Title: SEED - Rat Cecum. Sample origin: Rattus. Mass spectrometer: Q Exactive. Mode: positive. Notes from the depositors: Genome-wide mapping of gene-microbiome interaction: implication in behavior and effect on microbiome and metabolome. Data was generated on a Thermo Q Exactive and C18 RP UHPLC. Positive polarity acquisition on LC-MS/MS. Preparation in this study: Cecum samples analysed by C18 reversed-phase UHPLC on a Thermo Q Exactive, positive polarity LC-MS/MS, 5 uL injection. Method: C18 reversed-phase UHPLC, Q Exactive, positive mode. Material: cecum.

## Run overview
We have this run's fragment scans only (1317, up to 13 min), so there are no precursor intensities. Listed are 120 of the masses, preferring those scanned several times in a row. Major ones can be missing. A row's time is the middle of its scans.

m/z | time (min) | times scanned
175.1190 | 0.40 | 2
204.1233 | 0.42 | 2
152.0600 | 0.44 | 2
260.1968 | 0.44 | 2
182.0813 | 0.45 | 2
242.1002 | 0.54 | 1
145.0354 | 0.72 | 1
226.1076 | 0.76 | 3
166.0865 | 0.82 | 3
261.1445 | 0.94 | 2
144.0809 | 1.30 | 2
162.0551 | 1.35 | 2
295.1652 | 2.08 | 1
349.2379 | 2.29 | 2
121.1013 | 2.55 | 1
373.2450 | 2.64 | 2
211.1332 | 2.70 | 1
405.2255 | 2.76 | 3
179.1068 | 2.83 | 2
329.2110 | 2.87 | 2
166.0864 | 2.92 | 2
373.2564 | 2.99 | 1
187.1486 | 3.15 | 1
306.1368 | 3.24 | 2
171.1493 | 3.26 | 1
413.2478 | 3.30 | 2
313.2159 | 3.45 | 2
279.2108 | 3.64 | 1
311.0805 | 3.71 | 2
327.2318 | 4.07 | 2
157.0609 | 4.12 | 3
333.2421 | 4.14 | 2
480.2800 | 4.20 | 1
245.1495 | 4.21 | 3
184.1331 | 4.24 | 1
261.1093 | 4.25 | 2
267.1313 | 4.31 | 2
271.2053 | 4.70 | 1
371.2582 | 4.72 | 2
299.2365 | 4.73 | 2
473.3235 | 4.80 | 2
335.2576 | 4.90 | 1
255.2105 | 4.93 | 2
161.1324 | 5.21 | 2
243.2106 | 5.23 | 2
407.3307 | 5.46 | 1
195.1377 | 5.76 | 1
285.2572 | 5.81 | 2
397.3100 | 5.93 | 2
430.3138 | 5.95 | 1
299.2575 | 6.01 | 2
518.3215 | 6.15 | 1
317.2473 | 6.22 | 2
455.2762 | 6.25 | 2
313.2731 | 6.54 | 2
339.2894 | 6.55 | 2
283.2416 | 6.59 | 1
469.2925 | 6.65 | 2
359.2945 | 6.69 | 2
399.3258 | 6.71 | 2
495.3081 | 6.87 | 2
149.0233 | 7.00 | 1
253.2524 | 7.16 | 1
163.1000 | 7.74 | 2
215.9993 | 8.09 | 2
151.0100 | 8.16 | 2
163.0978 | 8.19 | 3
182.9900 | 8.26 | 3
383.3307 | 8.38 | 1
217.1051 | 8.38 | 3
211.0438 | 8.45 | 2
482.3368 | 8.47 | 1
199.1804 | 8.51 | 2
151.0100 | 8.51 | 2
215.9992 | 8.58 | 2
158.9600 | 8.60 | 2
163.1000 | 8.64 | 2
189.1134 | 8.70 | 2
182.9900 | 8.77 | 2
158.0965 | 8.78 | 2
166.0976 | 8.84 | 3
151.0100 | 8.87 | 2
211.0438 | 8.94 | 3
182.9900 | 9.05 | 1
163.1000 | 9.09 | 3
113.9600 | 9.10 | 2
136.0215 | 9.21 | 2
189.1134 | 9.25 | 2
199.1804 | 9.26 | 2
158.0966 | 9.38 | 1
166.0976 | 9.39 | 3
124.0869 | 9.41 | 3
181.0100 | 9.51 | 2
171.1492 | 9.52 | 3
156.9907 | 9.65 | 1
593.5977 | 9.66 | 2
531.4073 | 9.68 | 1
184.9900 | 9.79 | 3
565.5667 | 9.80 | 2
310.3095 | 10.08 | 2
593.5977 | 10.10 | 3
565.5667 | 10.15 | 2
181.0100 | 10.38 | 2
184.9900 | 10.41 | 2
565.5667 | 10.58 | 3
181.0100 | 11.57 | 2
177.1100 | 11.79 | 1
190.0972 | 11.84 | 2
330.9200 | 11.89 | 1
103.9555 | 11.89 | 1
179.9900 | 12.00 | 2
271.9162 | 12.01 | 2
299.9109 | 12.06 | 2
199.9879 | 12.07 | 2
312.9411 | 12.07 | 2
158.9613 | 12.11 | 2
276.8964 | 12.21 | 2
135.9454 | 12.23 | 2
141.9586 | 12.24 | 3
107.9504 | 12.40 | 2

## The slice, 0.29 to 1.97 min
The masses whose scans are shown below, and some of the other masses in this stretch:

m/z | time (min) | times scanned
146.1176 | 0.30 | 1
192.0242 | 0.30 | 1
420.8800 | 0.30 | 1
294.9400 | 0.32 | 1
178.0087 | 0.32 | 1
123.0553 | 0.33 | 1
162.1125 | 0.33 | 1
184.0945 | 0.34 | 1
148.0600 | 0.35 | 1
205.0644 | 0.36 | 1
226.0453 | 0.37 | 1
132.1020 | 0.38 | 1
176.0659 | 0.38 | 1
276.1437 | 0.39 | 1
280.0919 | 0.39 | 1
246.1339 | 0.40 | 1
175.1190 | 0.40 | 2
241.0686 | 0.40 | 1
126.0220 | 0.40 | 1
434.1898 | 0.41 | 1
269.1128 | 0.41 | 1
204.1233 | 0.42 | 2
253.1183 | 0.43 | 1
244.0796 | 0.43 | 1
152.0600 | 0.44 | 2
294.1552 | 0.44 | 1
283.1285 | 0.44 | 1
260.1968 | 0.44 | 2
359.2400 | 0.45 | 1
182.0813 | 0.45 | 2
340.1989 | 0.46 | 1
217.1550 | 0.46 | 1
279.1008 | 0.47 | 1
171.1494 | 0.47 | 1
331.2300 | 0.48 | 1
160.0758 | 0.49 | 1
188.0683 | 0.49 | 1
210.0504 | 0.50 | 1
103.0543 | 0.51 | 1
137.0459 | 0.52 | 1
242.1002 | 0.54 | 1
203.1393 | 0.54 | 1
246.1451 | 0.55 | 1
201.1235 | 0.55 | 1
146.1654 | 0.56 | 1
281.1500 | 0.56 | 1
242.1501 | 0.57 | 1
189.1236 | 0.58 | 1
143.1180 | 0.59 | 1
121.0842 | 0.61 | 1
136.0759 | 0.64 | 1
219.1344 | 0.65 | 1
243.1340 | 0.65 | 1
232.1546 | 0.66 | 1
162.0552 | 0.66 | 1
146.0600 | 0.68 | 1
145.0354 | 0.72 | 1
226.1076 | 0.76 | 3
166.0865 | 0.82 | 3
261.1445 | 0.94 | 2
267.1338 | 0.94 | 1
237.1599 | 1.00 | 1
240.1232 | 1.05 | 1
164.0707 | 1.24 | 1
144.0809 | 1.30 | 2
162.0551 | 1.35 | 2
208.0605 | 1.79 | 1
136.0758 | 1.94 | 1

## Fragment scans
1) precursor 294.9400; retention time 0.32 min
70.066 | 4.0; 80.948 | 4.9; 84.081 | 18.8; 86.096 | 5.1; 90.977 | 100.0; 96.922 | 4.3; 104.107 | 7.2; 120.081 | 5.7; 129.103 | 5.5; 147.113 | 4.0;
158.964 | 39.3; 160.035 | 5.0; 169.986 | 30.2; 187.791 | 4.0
Small ions: 86.096 C5H12N+, 84.081 C5H10N+.

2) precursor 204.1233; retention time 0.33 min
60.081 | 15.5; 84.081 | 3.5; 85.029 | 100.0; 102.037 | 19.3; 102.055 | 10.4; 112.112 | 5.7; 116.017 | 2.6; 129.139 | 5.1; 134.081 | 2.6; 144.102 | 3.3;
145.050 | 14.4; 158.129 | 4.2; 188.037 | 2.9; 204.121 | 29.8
Tentative: Acetylcarnitine (C9H18NO4, [M]+), CC(=O)OC(CC(=O)O)C[N+](C)(C)C, or a close isomer.
Peak formulas, by exact mass:
204.121 C9H18NO4+ precursor
145.050 C6H9O4+ (C3H9N lost)
144.102 C7H14NO2+ (C2H4O2 lost)
85.029 C4H5O2+ (C5H13NO2 lost)
60.081 C3H10N+ (C6H8O4 lost)

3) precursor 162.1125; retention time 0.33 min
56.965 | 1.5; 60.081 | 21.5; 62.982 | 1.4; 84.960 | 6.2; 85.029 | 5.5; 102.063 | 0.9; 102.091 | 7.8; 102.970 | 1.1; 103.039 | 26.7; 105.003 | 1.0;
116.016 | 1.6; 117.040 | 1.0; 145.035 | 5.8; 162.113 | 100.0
The ion is C7H16NO3+.
Peak formulas, by exact mass:
162.113 C7H16NO3+ precursor
103.039 C4H7O3+ (C3H9N lost)
102.091 C5H12NO+ (C2H4O2 lost)
85.029 C4H5O2+
60.081 C3H10N+ (C4H6O3 lost)

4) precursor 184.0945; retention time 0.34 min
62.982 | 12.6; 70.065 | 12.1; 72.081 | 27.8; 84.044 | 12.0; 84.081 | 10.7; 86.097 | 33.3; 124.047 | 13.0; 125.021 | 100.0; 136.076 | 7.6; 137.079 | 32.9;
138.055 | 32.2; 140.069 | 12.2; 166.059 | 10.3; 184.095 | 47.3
[M+Na]+ of C7H15NO3; best candidate, uncertain: Carnitine, C[N+](C)(C)CC(O)CC(=O)O.
Possible structures for C7H16NO3 [M+Na]+ (probability):
Carnitine, C[N+](C)(C)CC(O)CC(=O)O 0.57
not listed 0.43
Peak formulas, by exact mass:
184.095 C7H15NNaO3+ precursor
140.069 C5H11NNaO2+ (C2H4O lost)
125.021 C4H6NaO3+ (C3H9N lost)
86.097 C5H12N+ (C2H3NaO3 lost)
84.081 C5H10N+ (C2H5NaO3 lost)
84.044 C4H6NO+
72.081 C4H10N+ (C3H5NaO3 lost)
70.065 C4H8N+ (C3H7NaO3 lost)

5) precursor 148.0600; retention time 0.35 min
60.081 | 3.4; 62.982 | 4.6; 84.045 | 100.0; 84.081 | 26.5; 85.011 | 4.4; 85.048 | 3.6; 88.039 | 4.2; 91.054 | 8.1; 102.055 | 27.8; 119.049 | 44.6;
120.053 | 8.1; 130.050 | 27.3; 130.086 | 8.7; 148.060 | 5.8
C5H9NO4, seen as [M+H]+; assigned to glutamic acid, NC(CCC(=O)O)C(=O)O. Class: Carboxylic acids and derivatives.
Possible structures for C5H9NO4 [M+H]+ (probability):
glutamic acid, NC(CCC(=O)O)C(=O)O 0.92
not listed 0.08
Peak formulas, by exact mass:
148.060 C5H10NO4+ precursor
130.050 C5H8NO3+ (H2O lost)
102.055 C4H8NO2+ (CH2O2 lost)
88.039 C3H6NO2+ (C2H4O2 lost)
84.045 C4H6NO+ (CH2O2 + H2O lost)

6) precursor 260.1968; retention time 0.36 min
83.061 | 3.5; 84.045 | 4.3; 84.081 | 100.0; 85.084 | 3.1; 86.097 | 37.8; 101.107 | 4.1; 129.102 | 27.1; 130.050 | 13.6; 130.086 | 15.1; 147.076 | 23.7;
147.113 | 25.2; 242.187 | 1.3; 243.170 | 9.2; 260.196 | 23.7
H-Lys-Leu-OH, CC(C)CC(NC(=O)C(N)CCCCN)C(=O)O or a close isomer (C12H25N3O3, [M+H]+).
Possible structures for C12H25N3O3 [M+H]+ (probability):
H-Lys-Leu-OH, CC(C)CC(NC(=O)C(N)CCCCN)C(=O)O 0.45
Lysyl-Isoleucine, CCC(C)C(NC(=O)C(N)CCCCN)C(=O)O 0.04
not listed 0.51
Peak formulas, by exact mass:
260.196 C12H26N3O3+ precursor
243.170 C12H23N2O3+ (NH3 lost)
147.113 C6H15N2O2+ (C6H11NO lost)
147.076 C5H11N2O3+ (C7H15N lost)
130.086 C6H12NO2+ (C6H14N2O lost)
130.050 C5H8NO3+ (C7H18N2 lost)
129.102 C6H13N2O+ (C6H13NO2 lost)
101.107 C5H13N2+ (C7H13NO3 lost)
86.097 C5H12N+ (C7H14N2O3 lost)
84.081 C5H10N+ (C7H16N2O3 lost)
84.045 C4H6NO+ (C8H20N2O2 lost)

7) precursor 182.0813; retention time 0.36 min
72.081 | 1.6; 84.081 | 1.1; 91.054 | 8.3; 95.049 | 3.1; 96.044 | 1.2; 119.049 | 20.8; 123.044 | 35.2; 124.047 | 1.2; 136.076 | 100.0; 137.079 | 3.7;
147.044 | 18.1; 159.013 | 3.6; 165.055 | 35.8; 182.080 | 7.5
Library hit: Tyrosine; C9H11NO3; [M+H]+; NC(Cc1ccc(O)cc1)C(=O)O.
Peak formulas, by exact mass:
182.080 C9H12NO3+ precursor
165.055 C9H9O3+ (NH3 lost)
147.044 C9H7O2+ (H2O + NH3 lost)
136.076 C8H10NO+ (CH2O2 lost)
123.044 C7H7O2+ (C2H5NO lost)
119.049 C8H7O+ (CH5NO2 lost)
95.049 C6H7O+ (C3H5NO2 lost)
91.054 C7H7+ (C2H5NO3 lost)

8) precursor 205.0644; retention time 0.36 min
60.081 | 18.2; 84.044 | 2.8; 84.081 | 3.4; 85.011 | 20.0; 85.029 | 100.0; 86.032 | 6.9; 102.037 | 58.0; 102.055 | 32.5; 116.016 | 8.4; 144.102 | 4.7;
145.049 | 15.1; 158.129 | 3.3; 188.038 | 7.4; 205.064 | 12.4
The ion is C7H13N2O3S+.
Possible structures for C7H12N2O3S [M+H]+ (probability):
2-[(2-methyl-1,3-thiazolidine-4-carbonyl)amino]acetic acid, CC1NC(C(=O)NCC(=O)O)CS1 0.08
C=CSCC(N)C(=O)NCC(=O)O (in silico) 0.04
not listed 0.88
Peak formulas, by exact mass:
205.064 C7H13N2O3S+ precursor
188.038 C7H10NO3S+ (NH3 lost)
116.016 C4H6NOS+ (C3H7NO2 lost)
102.055 C4H8NO2+ (C3H5NOS lost)
102.037 C4H8NS+ (C3H5NO3 lost)
85.029 C4H5O2+ (C3H8N2OS lost)
85.011 C4H5S+ (C3H8N2O3 lost)
60.081 C3H10N+ (C4H3NO3S lost)

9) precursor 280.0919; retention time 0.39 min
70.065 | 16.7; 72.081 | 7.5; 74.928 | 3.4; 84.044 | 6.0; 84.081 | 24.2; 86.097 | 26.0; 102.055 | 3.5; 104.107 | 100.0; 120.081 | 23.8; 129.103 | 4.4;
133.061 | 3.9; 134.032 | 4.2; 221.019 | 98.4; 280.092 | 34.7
C8H20NO6P, seen as [M+Na]+; assigned to Glycero-3-phosphocholine, C[N+](C)(C)CCOP(=O)([O-])OCC(O)CO.
Possible structures for C8H20NO6P [M+Na]+ (probability):
Glycero-3-phosphocholine, C[N+](C)(C)CCOP(=O)([O-])OCC(O)CO 0.94
not listed 0.06
Peak formulas, by exact mass:
280.092 C8H20NNaO6P+ precursor
221.019 C5H11NaO6P+ (*CCOP(=O)([O-])OCC(O)CO)
120.081 C8H10N+
104.107 C5H14NO+ choline
86.097 C5H12N+ (C3H8NaO6P lost)
84.081 C5H10N+
84.044 C4H6NO+
72.081 C4H10N+
70.065 C4H8N+

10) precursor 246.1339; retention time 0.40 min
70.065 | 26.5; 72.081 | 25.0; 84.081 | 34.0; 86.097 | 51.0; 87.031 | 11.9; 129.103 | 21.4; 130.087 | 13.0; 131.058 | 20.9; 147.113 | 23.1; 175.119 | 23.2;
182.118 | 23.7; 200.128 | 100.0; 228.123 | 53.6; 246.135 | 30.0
The ion is C11H20NO5+. Class: Carboxylic acids and derivatives.
Peak formulas, by exact mass:
246.135 C11H20NO5+ precursor
228.123 C11H18NO4+ (H2O lost)
200.128 C10H18NO3+ (CH2O2 lost)
182.118 C10H16NO2+ (CH2O2 + H2O lost)
130.087 C6H12NO2+ (C5H8O3 lost)
86.097 C5H12N+ (C6H8O5 lost)
84.081 C5H10N+ (C6H10O5 lost)
72.081 C4H10N+ (C7H10O5 lost)
70.065 C4H8N+ (C7H12O5 lost)

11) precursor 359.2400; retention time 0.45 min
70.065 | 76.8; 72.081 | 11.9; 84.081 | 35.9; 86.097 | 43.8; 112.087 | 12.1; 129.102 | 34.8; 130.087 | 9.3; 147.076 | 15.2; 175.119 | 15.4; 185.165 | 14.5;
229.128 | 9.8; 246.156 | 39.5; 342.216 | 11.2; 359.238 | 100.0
C15H31N6O4+; most likely C15H30N6O4 as [M+H]+. No structure assigned.
Peak formulas, by exact mass:
359.238 C15H31N6O4+ precursor
246.156 C9H20N5O3+ (C6H11NO lost)
185.165 C10H21N2O+ (C5H10N4O3 lost)
175.119 C6H15N4O2+ (C9H16N2O2 lost)
147.076 C5H11N2O3+
130.087 C6H12NO2+
129.102 C6H13N2O+
112.087 C5H10N3+
86.097 C5H12N+
84.081 C5H10N+
72.081 C4H10N+
70.065 C4H8N+

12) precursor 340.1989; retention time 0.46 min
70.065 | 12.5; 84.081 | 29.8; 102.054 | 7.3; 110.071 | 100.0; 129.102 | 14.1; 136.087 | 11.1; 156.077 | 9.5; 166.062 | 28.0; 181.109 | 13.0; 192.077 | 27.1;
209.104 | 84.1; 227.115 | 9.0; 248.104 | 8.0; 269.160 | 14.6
C15H26N5O4+; most likely C15H25N5O4 as [M+H]+. No structure assigned.
Possible structures for C15H25N5O4 [M+H]+ (probability):
CCC(C)C(NC(=O)C(Cc1cnc[nH]1)NC(=O)C(C)N)C(=O)O 0.14
CC(C)CC(NC(=O)C(Cc1cnc[nH]1)NC(=O)C(C)N)C(=O)O 0.13
not listed 0.73
Peak formulas, by exact mass:
269.160 C12H21N4O3+ (C3H5NO lost)
248.104 C12H14N3O3+
209.104 C9H13N4O2+ (C6H13NO2 lost)
192.077 C9H10N3O2+ (C6H16N2O2 lost)
181.109 C8H13N4O+ (C7H13NO3 lost)
166.062 C7H8N3O2+ (C8H18N2O2 lost)
156.077 C6H10N3O2+ (C9H16N2O2 lost)
136.087 C7H10N3+
129.102 C6H13N2O+
110.071 C5H8N3+
102.054 C4H8NO2+
84.081 C5H10N+
70.065 C4H8N+

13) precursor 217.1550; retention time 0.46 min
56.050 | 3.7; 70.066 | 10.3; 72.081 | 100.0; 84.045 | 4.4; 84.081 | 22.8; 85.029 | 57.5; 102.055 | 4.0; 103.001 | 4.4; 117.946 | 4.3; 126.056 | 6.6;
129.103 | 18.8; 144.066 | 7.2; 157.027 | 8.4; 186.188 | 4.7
C10H21N2O3+; most likely C10H20N2O3 as [M+H]+. No structure assigned. Class: Carboxylic acids and derivatives.
Possible structures for C10H20N2O3 [M+H]+ (probability):
Valylvaline, CC(C)C(N)C(=O)NC(C(=O)O)C(C)C 0.18
2-(2-aminopentanoylamino)-3-methylbutanoic acid, CCCC(N)C(=O)NC(C(=O)O)C(C)C 0.04
not listed 0.78
Peak formulas, by exact mass:
144.066 C6H10NO3+ (C4H11N lost)
129.103 C6H13N2O+ (C4H8O2 lost)
102.055 C4H8NO2+ (C6H13NO lost)
85.029 C4H5O2+ (C6H16N2O lost)
84.081 C5H10N+ (C5H11NO3 lost)
84.045 C4H6NO+ (C6H15NO2 lost)
72.081 C4H10N+ (C6H11NO3 lost)
70.066 C4H8N+ (C6H13NO3 lost)

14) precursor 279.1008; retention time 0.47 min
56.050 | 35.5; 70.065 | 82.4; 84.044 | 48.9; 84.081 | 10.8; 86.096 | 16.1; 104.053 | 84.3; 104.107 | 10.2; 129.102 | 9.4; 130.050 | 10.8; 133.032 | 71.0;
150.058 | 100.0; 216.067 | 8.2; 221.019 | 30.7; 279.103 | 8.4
Tentative: gamma-Glutamylmethionine (C10H18N2O5S, [M+H]+), CSCCC(N=C(O)CCC(N)C(=O)O)C(=O)O, or a close isomer.
Peak formulas, by exact mass:
279.103 C10H19N2O5S+ precursor
150.058 C5H12NO2S+ (C5H7NO3 lost)
133.032 C5H9O2S+ (C5H10N2O3 lost)
130.050 C5H8NO3+ (C5H11NO2S lost)
104.053 C4H10NS+ (C6H9NO5 lost)
84.044 C4H6NO+ (C6H13NO4S lost)
56.050 C3H6N+

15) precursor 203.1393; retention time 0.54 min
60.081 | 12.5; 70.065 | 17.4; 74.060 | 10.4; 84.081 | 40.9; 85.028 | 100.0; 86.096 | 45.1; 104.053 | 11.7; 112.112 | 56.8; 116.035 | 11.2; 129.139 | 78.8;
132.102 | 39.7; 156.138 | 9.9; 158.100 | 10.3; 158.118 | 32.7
The ion is C9H19N2O3+.
Possible structures for C9H18N2O3 [M+H]+ (probability):
Ala-Leu, CC(C)CC(NC(=O)C(C)N)C(=O)O 0.21
Ala-Ile, CCC(C)C(NC(=O)C(C)N)C(=O)O 0.04
not listed 0.75
Peak formulas, by exact mass:
158.118 C8H16NO2+ (CH3NO lost)
132.102 C6H14NO2+ (C3H5NO lost)
129.139 C7H17N2+ (C2H2O3 lost)
116.035 C4H6NO3+ (C5H13N lost)
112.112 C7H14N+ (C2H5NO3 lost)
86.096 C5H12N+ (C4H7NO3 lost)
85.028 C4H5O2+ (C5H14N2O lost)
84.081 C5H10N+ (C4H9NO3 lost)
74.060 C3H8NO+ (C6H11NO2 lost)
70.065 C4H8N+ (C5H11NO3 lost)
60.081 C3H10N+ (C6H9NO3 lost)

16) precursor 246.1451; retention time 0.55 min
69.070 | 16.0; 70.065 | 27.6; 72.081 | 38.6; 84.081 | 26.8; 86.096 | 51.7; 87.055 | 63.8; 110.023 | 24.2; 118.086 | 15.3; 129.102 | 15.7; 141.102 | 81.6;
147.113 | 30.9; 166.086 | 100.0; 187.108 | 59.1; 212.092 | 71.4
C10H20N3O4+; most likely C10H19N3O4 as [M+H]+. No structure assigned. Class: Carboxylic acids and derivatives.
Peak formulas, by exact mass:
187.108 C8H15N2O3+ (C2H5NO lost)
166.086 C9H12NO2+
147.113 C6H15N2O2+ (C4H5NO2 lost)
141.102 C7H13N2O+ (C3H7NO3 lost)
129.102 C6H13N2O+ (C4H7NO3 lost)
118.086 C5H12NO2+ (C5H8N2O2 lost)
110.023 C5H4NO2+
87.055 C3H7N2O+ (C7H13NO3 lost)
86.096 C5H12N+ (C5H8N2O4 lost)
84.081 C5H10N+ (C5H10N2O4 lost)
72.081 C4H10N+ (C6H10N2O4 lost)
70.065 C4H8N+ (C6H12N2O4 lost)
69.070 C5H9+ (C5H11N3O4 lost)

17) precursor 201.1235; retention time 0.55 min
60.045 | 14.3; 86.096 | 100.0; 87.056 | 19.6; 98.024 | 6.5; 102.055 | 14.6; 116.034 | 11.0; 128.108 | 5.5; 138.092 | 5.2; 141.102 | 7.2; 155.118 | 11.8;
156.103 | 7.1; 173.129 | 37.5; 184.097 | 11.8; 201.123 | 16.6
C9H17N2O3+; most likely C9H16N2O3 as [M+H]+. No structure assigned.
Possible structures for C9H16N2O3 [M+H]+ (probability):
Cyclo-(Ile-Ser), CCC(C)C1NC(=O)C(CO)NC1=O 0.15
CC(C)CC1N=C(O)C(CO)N=C1O 0.15
not listed 0.70
Peak formulas, by exact mass:
201.123 C9H17N2O3+ precursor
184.097 C9H14NO3+ (NH3 lost)
173.129 C8H17N2O2+ (CO lost)
156.103 C8H14NO2+ (CH3NO lost)
155.118 C8H15N2O+ (CH2O2 lost)
141.102 C7H13N2O+ (C2H4O2 lost)
138.092 C8H12NO+ (CH5NO2 lost)
128.108 C7H14NO+ (C2H3NO2 lost)
116.034 C4H6NO3+ (C5H11N lost)
102.055 C4H8NO2+ (C5H9NO lost)
98.024 C4H4NO2+ (C5H13NO lost)
87.056 C3H7N2O+ (C6H10O2 lost)
86.096 C5H12N+ (C4H5NO3 lost)
60.045 C2H6NO+ (C7H11NO2 lost)

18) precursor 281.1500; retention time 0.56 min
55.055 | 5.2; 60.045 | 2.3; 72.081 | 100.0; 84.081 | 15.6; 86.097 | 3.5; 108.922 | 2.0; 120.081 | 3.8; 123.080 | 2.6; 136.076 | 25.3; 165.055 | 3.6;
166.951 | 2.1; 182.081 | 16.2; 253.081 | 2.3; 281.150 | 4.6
C14H20N2O4, seen as [M+H]+. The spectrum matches Val-Tyr, c1cc(O)ccc1CC(NC(=O)C(N)C(C)C)C(=O)O (MSI level 2).
Peak formulas, by exact mass:
281.150 C14H21N2O4+ precursor
182.081 C9H12NO3+ (*NC(Cc1ccc(O)cc1)C(=O)O)
165.055 C9H9O3+ (*C(Cc1ccc(O)cc1)C(=O)O)
136.076 C8H10NO+ tyrosine immonium
72.081 C4H10N+ valine immonium
55.055 C4H7+

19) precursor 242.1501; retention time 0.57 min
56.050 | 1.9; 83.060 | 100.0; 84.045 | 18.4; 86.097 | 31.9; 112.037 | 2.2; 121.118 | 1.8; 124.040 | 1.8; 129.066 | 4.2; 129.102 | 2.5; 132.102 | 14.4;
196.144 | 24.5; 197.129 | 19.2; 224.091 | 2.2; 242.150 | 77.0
The ion is C11H20N3O3+. Class: Carboxylic acids and derivatives.
Possible structures (probability):
Gln-Leu, CC(C)CC(NC(=O)C(N)CCC(N)=O)C(=O)O as [M+H-H2O]+ 0.08
CC(C)CC1NC(=O)C(CCC(N)=O)NC1=O as [M+H]+ 0.06
Gln-Ile, CCC(C)C(NC(=O)C(N)CCC(N)=O)C(=O)O as [M+H-H2O]+ 0.03
not listed 0.83
Peak formulas, by exact mass:
242.150 C11H20N3O3+ precursor
197.129 C10H17N2O2+ (CH3NO lost)
196.144 C10H18N3O+ (CH2O2 lost)
132.102 C6H14NO2+ (C5H6N2O lost)
129.066 C5H9N2O2+ (C6H11NO lost)
86.097 C5H12N+ (C6H8N2O3 lost)
84.045 C4H6NO+ (C7H14N2O2 lost)
83.060 C4H7N2+ (C7H13NO3 lost)

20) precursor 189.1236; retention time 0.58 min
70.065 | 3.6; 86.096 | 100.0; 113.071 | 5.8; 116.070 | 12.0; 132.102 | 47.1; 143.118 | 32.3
The ion is C8H17N2O3+. May be an in-source fragment.
Peak formulas, by exact mass:
143.118 C7H15N2O+ (CH2O2 lost)
132.102 C6H14NO2+ (C2H3NO lost)
116.070 C5H10NO2+ (C3H7NO lost)
113.071 C5H9N2O+ (C3H8O2 lost)
86.096 C5H12N+ (C3H5NO3 lost)

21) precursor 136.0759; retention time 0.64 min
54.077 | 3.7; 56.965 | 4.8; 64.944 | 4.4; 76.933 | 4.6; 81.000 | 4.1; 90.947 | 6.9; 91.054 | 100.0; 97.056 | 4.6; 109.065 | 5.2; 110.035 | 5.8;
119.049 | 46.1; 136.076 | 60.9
The ion is C8H10NO+.
Peak formulas, by exact mass:
136.076 C8H10NO+ precursor
119.049 C8H7O+ (NH3 lost)
109.065 C7H9O+ (HCN lost)
91.054 C7H7+ (CH3NO lost)

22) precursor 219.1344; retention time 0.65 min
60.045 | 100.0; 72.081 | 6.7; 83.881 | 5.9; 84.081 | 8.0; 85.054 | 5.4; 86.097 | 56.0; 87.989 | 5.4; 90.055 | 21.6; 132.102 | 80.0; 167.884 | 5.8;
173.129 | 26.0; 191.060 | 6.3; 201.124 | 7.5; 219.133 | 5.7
Serylleucine, C9H18N2O4, [M+H]+, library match (level 2). SMILES CC(C)CC(NC(=O)C(N)CO)C(=O)O Stereochemistry is not determined.
Peak formulas, by exact mass:
219.133 C9H19N2O4+ precursor
201.124 C9H17N2O3+ (H2O lost)
173.129 C8H17N2O2+ (CH2O2 lost)
132.102 C6H14NO2+ (C3H5NO2 lost)
90.055 C3H8NO2+ (C6H11NO2 lost)
86.097 C5H12N+ (C4H7NO4 lost)
72.081 C4H10N+ (C5H9NO4 lost)
60.045 C2H6NO+ (C7H13NO3 lost)

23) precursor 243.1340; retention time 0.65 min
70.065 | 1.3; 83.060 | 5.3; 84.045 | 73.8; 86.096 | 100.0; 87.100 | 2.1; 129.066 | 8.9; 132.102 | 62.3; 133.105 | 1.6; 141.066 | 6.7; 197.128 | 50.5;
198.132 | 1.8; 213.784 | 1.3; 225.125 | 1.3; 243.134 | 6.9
C11H19N2O4+; most likely C11H18N2O4 as [M+H]+. No structure assigned.
Possible structures for C11H18N2O4 [M+H]+ (probability):
3-(5-butan-2-yl-3,6-dioxopiperazin-2-yl)propanoic acid, CCC(C)C1NC(=O)C(CCC(=O)O)NC1=O 0.07
PyroglutamylIsoleucine, CCC(C)C(NC(=O)C1CCC(=O)N1)C(=O)O 0.06
Pyroglutamylleucine, CC(C)CC(NC(=O)C1CCC(=O)N1)C(=O)O 0.05
not listed 0.82
Peak formulas, by exact mass:
243.134 C11H19N2O4+ precursor
197.128 C10H17N2O2+ (CH2O2 lost)
141.066 C6H9N2O2+ (C5H10O2 lost)
132.102 C6H14NO2+ (C5H5NO2 lost)
129.066 C5H9N2O2+ (C6H10O2 lost)
86.096 C5H12N+ (C6H7NO4 lost)
84.045 C4H6NO+ (C7H13NO3 lost)
83.060 C4H7N2+ (C7H12O4 lost)

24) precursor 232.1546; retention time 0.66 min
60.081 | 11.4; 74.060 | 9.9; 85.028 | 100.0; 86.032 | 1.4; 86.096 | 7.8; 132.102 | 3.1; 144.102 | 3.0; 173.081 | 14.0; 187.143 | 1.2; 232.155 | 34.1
Level 3: CAR 4:0 | C11H21NO4 | [M+H]+.
Peak formulas, by exact mass:
232.155 C11H22NO4+ precursor
173.081 C8H13O4+ (C3H9N lost)
86.096 C5H12N+ (C6H10O4 lost)
85.028 C4H5O2+ (C7H17NO2 lost)
74.060 C3H8NO+ (C8H14O3 lost)
60.081 C3H10N+ (C8H12O4 lost)

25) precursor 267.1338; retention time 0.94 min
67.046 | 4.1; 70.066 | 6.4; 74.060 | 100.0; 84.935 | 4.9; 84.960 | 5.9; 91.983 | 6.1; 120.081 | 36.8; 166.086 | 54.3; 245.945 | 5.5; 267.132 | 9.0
H-Thr-Phe-OH, CC(O)C(N)C(=O)NC(Cc1ccccc1)C(=O)O or a close isomer (C13H18N2O4, [M+H]+).
Peak formulas, by exact mass:
267.132 C13H19N2O4+ precursor
166.086 C9H12NO2+ (C4H7NO2 lost)
120.081 C8H10N+ (C5H9NO4 lost)
74.060 C3H8NO+ (C10H11NO3 lost)
70.066 C4H8N+ (C9H11NO4 lost)

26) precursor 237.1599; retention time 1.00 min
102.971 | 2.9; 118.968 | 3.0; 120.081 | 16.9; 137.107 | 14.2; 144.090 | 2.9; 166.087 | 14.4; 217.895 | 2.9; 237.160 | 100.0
The ion is C13H21N2O2+.
Peak formulas, by exact mass:
237.160 C13H21N2O2+ precursor
166.087 C9H12NO2+ (C4H9N lost)
137.107 C8H13N2+ (C5H8O2 lost)
120.081 C8H10N+ (C5H11NO2 lost)

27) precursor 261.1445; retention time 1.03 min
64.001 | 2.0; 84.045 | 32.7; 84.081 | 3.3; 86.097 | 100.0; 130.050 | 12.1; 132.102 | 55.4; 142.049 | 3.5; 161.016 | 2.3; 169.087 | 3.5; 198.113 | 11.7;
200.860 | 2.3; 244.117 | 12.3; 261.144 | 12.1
Putatively gamma-Glutamylleucine (C11H20N2O5, [M+H]+): CC(C)CC(NC(=O)CCC(N)C(=O)O)C(=O)O A positional isomer or stereoisomer could give the same spectrum.
Peak formulas, by exact mass:
261.144 C11H21N2O5+ precursor
244.117 C11H18NO5+ (NH3 lost)
198.113 C10H16NO3+ (CH5NO2 lost)
142.049 C6H8NO3+ (C5H13NO2 lost)
132.102 C6H14NO2+ (C5H7NO3 lost)
130.050 C5H8NO3+ (C6H13NO2 lost)
86.097 C5H12N+ (C6H9NO5 lost)
84.045 C4H6NO+ (C7H15NO4 lost)

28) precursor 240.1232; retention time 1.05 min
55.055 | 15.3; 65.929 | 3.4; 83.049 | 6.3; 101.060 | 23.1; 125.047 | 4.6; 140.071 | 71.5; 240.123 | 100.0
The ion is C12H18NO4+.
Peak formulas, by exact mass:
240.123 C12H18NO4+ precursor
140.071 C7H10NO2+ (C5H8O2 lost)
101.060 C5H9O2+ (C7H9NO2 lost)
83.049 C5H7O+ (C7H11NO3 lost)
55.055 C4H7+ (C8H11NO4 lost)

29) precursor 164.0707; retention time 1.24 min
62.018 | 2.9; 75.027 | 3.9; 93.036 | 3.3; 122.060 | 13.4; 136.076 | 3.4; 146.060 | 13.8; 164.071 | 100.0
C9H10NO2+; most likely C9H9NO2 as [M+H]+. No structure assigned.
Possible structures for C9H9NO2 [M+H]+ (probability):
7-Hydroxy-3,4-dihydrocarbostyril, O=C1CCc2ccc(O)cc2N1 0.07
O=C1CCc2cc(O)ccc2N1 0.03
O=C1CCc2cccc(O)c2N1 0.03
not listed 0.87
Peak formulas, by exact mass:
164.071 C9H10NO2+ precursor
146.060 C9H8NO+ (H2O lost)
136.076 C8H10NO+ (CO lost)
122.060 C7H8NO+ (C2H2O lost)

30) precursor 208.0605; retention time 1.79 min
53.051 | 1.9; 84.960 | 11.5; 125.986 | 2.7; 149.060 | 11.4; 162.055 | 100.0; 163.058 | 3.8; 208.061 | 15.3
C10H10NO4+; most likely C10H9NO4 as [M+H]+. No structure assigned.
Peak formulas, by exact mass:
208.061 C10H10NO4+ precursor
162.055 C9H8NO2+ (CH2O2 lost)
149.060 C9H9O2+ (CHNO2 lost)

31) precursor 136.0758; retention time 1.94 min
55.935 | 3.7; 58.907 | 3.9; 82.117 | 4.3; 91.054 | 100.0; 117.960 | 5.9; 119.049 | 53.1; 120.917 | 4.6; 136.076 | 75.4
The ion is C8H10NO+.
Peak formulas, by exact mass:
136.076 C8H10NO+ precursor
119.049 C8H7O+ (NH3 lost)
91.054 C7H7+ (CH3NO lost)

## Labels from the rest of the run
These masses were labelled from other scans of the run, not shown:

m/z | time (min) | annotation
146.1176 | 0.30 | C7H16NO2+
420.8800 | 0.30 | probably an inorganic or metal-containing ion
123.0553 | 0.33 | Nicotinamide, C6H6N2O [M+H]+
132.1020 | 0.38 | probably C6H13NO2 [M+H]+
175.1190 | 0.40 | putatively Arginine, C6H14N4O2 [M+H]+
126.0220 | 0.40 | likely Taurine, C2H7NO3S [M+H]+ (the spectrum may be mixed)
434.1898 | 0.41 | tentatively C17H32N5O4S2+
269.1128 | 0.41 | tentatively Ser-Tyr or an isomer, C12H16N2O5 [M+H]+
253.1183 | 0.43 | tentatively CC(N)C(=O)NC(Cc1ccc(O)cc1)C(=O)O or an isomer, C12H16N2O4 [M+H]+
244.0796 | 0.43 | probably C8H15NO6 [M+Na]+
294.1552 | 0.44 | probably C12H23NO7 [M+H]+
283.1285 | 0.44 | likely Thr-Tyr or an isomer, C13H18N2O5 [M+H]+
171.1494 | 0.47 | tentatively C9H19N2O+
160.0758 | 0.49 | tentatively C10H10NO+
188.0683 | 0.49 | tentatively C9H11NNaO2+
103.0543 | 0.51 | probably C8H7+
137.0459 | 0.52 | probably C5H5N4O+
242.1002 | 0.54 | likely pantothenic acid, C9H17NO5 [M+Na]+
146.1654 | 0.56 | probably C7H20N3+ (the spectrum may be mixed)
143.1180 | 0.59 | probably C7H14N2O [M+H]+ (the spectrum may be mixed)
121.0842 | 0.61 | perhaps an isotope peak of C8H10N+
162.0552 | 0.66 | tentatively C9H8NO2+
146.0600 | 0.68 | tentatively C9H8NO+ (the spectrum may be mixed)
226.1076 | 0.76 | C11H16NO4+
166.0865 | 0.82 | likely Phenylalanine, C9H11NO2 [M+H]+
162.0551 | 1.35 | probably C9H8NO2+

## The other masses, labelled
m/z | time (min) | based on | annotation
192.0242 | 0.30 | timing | probably [M+2Na-H]+ of the molecule that gives 148.0600 (glutamic acid)
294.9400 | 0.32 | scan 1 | unknown
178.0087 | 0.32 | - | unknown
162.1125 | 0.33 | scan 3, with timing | probably [M+H]+ of the molecule that gives 184.0945 (tentatively Carnitine)
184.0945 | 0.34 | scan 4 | tentatively Carnitine, C7H15NO3 [M+Na]+
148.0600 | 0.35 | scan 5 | glutamic acid, C5H9NO4 [M+H]+
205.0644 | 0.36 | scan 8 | C7H13N2O3S+
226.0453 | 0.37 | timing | probably [M+2Na-H]+ of the molecule that gives 182.0813 (putatively Tyrosine)
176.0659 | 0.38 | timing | probably [M+2Na-H]+ of the molecule that gives 132.1020 (C6H13NO2)
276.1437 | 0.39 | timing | probably [M+H-H2O]+ of the molecule that gives 294.1552 (C12H23NO7)
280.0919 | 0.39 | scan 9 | Glycero-3-phosphocholine, C8H20NO6P [M+Na]+
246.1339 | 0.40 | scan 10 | C11H20NO5+
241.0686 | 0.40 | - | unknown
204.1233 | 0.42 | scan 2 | tentatively Acetylcarnitine or an isomer, C9H18NO4 [M]+
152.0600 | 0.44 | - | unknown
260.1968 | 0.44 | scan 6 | H-Lys-Leu-OH or an isomer, C12H25N3O3 [M+H]+
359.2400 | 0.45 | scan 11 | probably C15H30N6O4 [M+H]+
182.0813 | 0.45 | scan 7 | putatively Tyrosine, C9H11NO3 [M+H]+
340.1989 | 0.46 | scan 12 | probably C15H25N5O4 [M+H]+
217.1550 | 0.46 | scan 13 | probably C10H20N2O3 [M+H]+
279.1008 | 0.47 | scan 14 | tentatively gamma-Glutamylmethionine or an isomer, C10H18N2O5S [M+H]+
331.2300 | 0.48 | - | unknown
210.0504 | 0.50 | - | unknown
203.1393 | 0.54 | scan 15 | C9H19N2O3+
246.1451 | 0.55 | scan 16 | probably C10H19N3O4 [M+H]+
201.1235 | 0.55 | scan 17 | probably C9H16N2O3 [M+H]+
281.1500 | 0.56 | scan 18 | putatively Val-Tyr, C14H20N2O4 [M+H]+
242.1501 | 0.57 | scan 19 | C11H20N3O3+
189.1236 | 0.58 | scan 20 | C8H17N2O3+
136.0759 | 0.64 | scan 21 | C8H10NO+
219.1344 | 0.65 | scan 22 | putatively Serylleucine or an isomer, C9H18N2O4 [M+H]+
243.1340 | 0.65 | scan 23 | probably C11H18N2O4 [M+H]+
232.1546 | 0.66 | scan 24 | CAR 4:0, C11H21NO4 [M+H]+
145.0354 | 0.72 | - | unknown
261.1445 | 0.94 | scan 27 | putatively gamma-Glutamylleucine or an isomer, C11H20N2O5 [M+H]+
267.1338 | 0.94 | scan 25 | H-Thr-Phe-OH or an isomer, C13H18N2O4 [M+H]+
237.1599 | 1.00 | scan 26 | C13H21N2O2+
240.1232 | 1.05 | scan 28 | C12H18NO4+
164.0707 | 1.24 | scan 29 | probably C9H9NO2 [M+H]+
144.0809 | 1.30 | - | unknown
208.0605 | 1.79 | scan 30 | probably C10H9NO4 [M+H]+
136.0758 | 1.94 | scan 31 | C8H10NO+

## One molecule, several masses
- At 0.34 min, 2 masses probably come from one molecule, tentatively Carnitine (C7H15NO3): 184.0945 [M+Na]+ and 162.1125 [M+H]+.
- At 0.35 min, 2 masses probably come from one molecule, glutamic acid (C5H9NO4): 148.0600 [M+H]+ and 192.0242 [M+2Na-H]+.
- At 0.38 min, 2 masses probably come from one molecule, C6H13NO2: 132.1020 [M+H]+ and 176.0659 [M+2Na-H]+.
- At 0.44 min, 2 masses probably come from one molecule, C12H23NO7: 294.1552 [M+H]+ and 276.1437 [M+H-H2O]+.
- At 0.45 min, 2 masses probably come from one molecule, putatively Tyrosine (C9H11NO3): 182.0813 [M+H]+ and 226.0453 [M+2Na-H]+.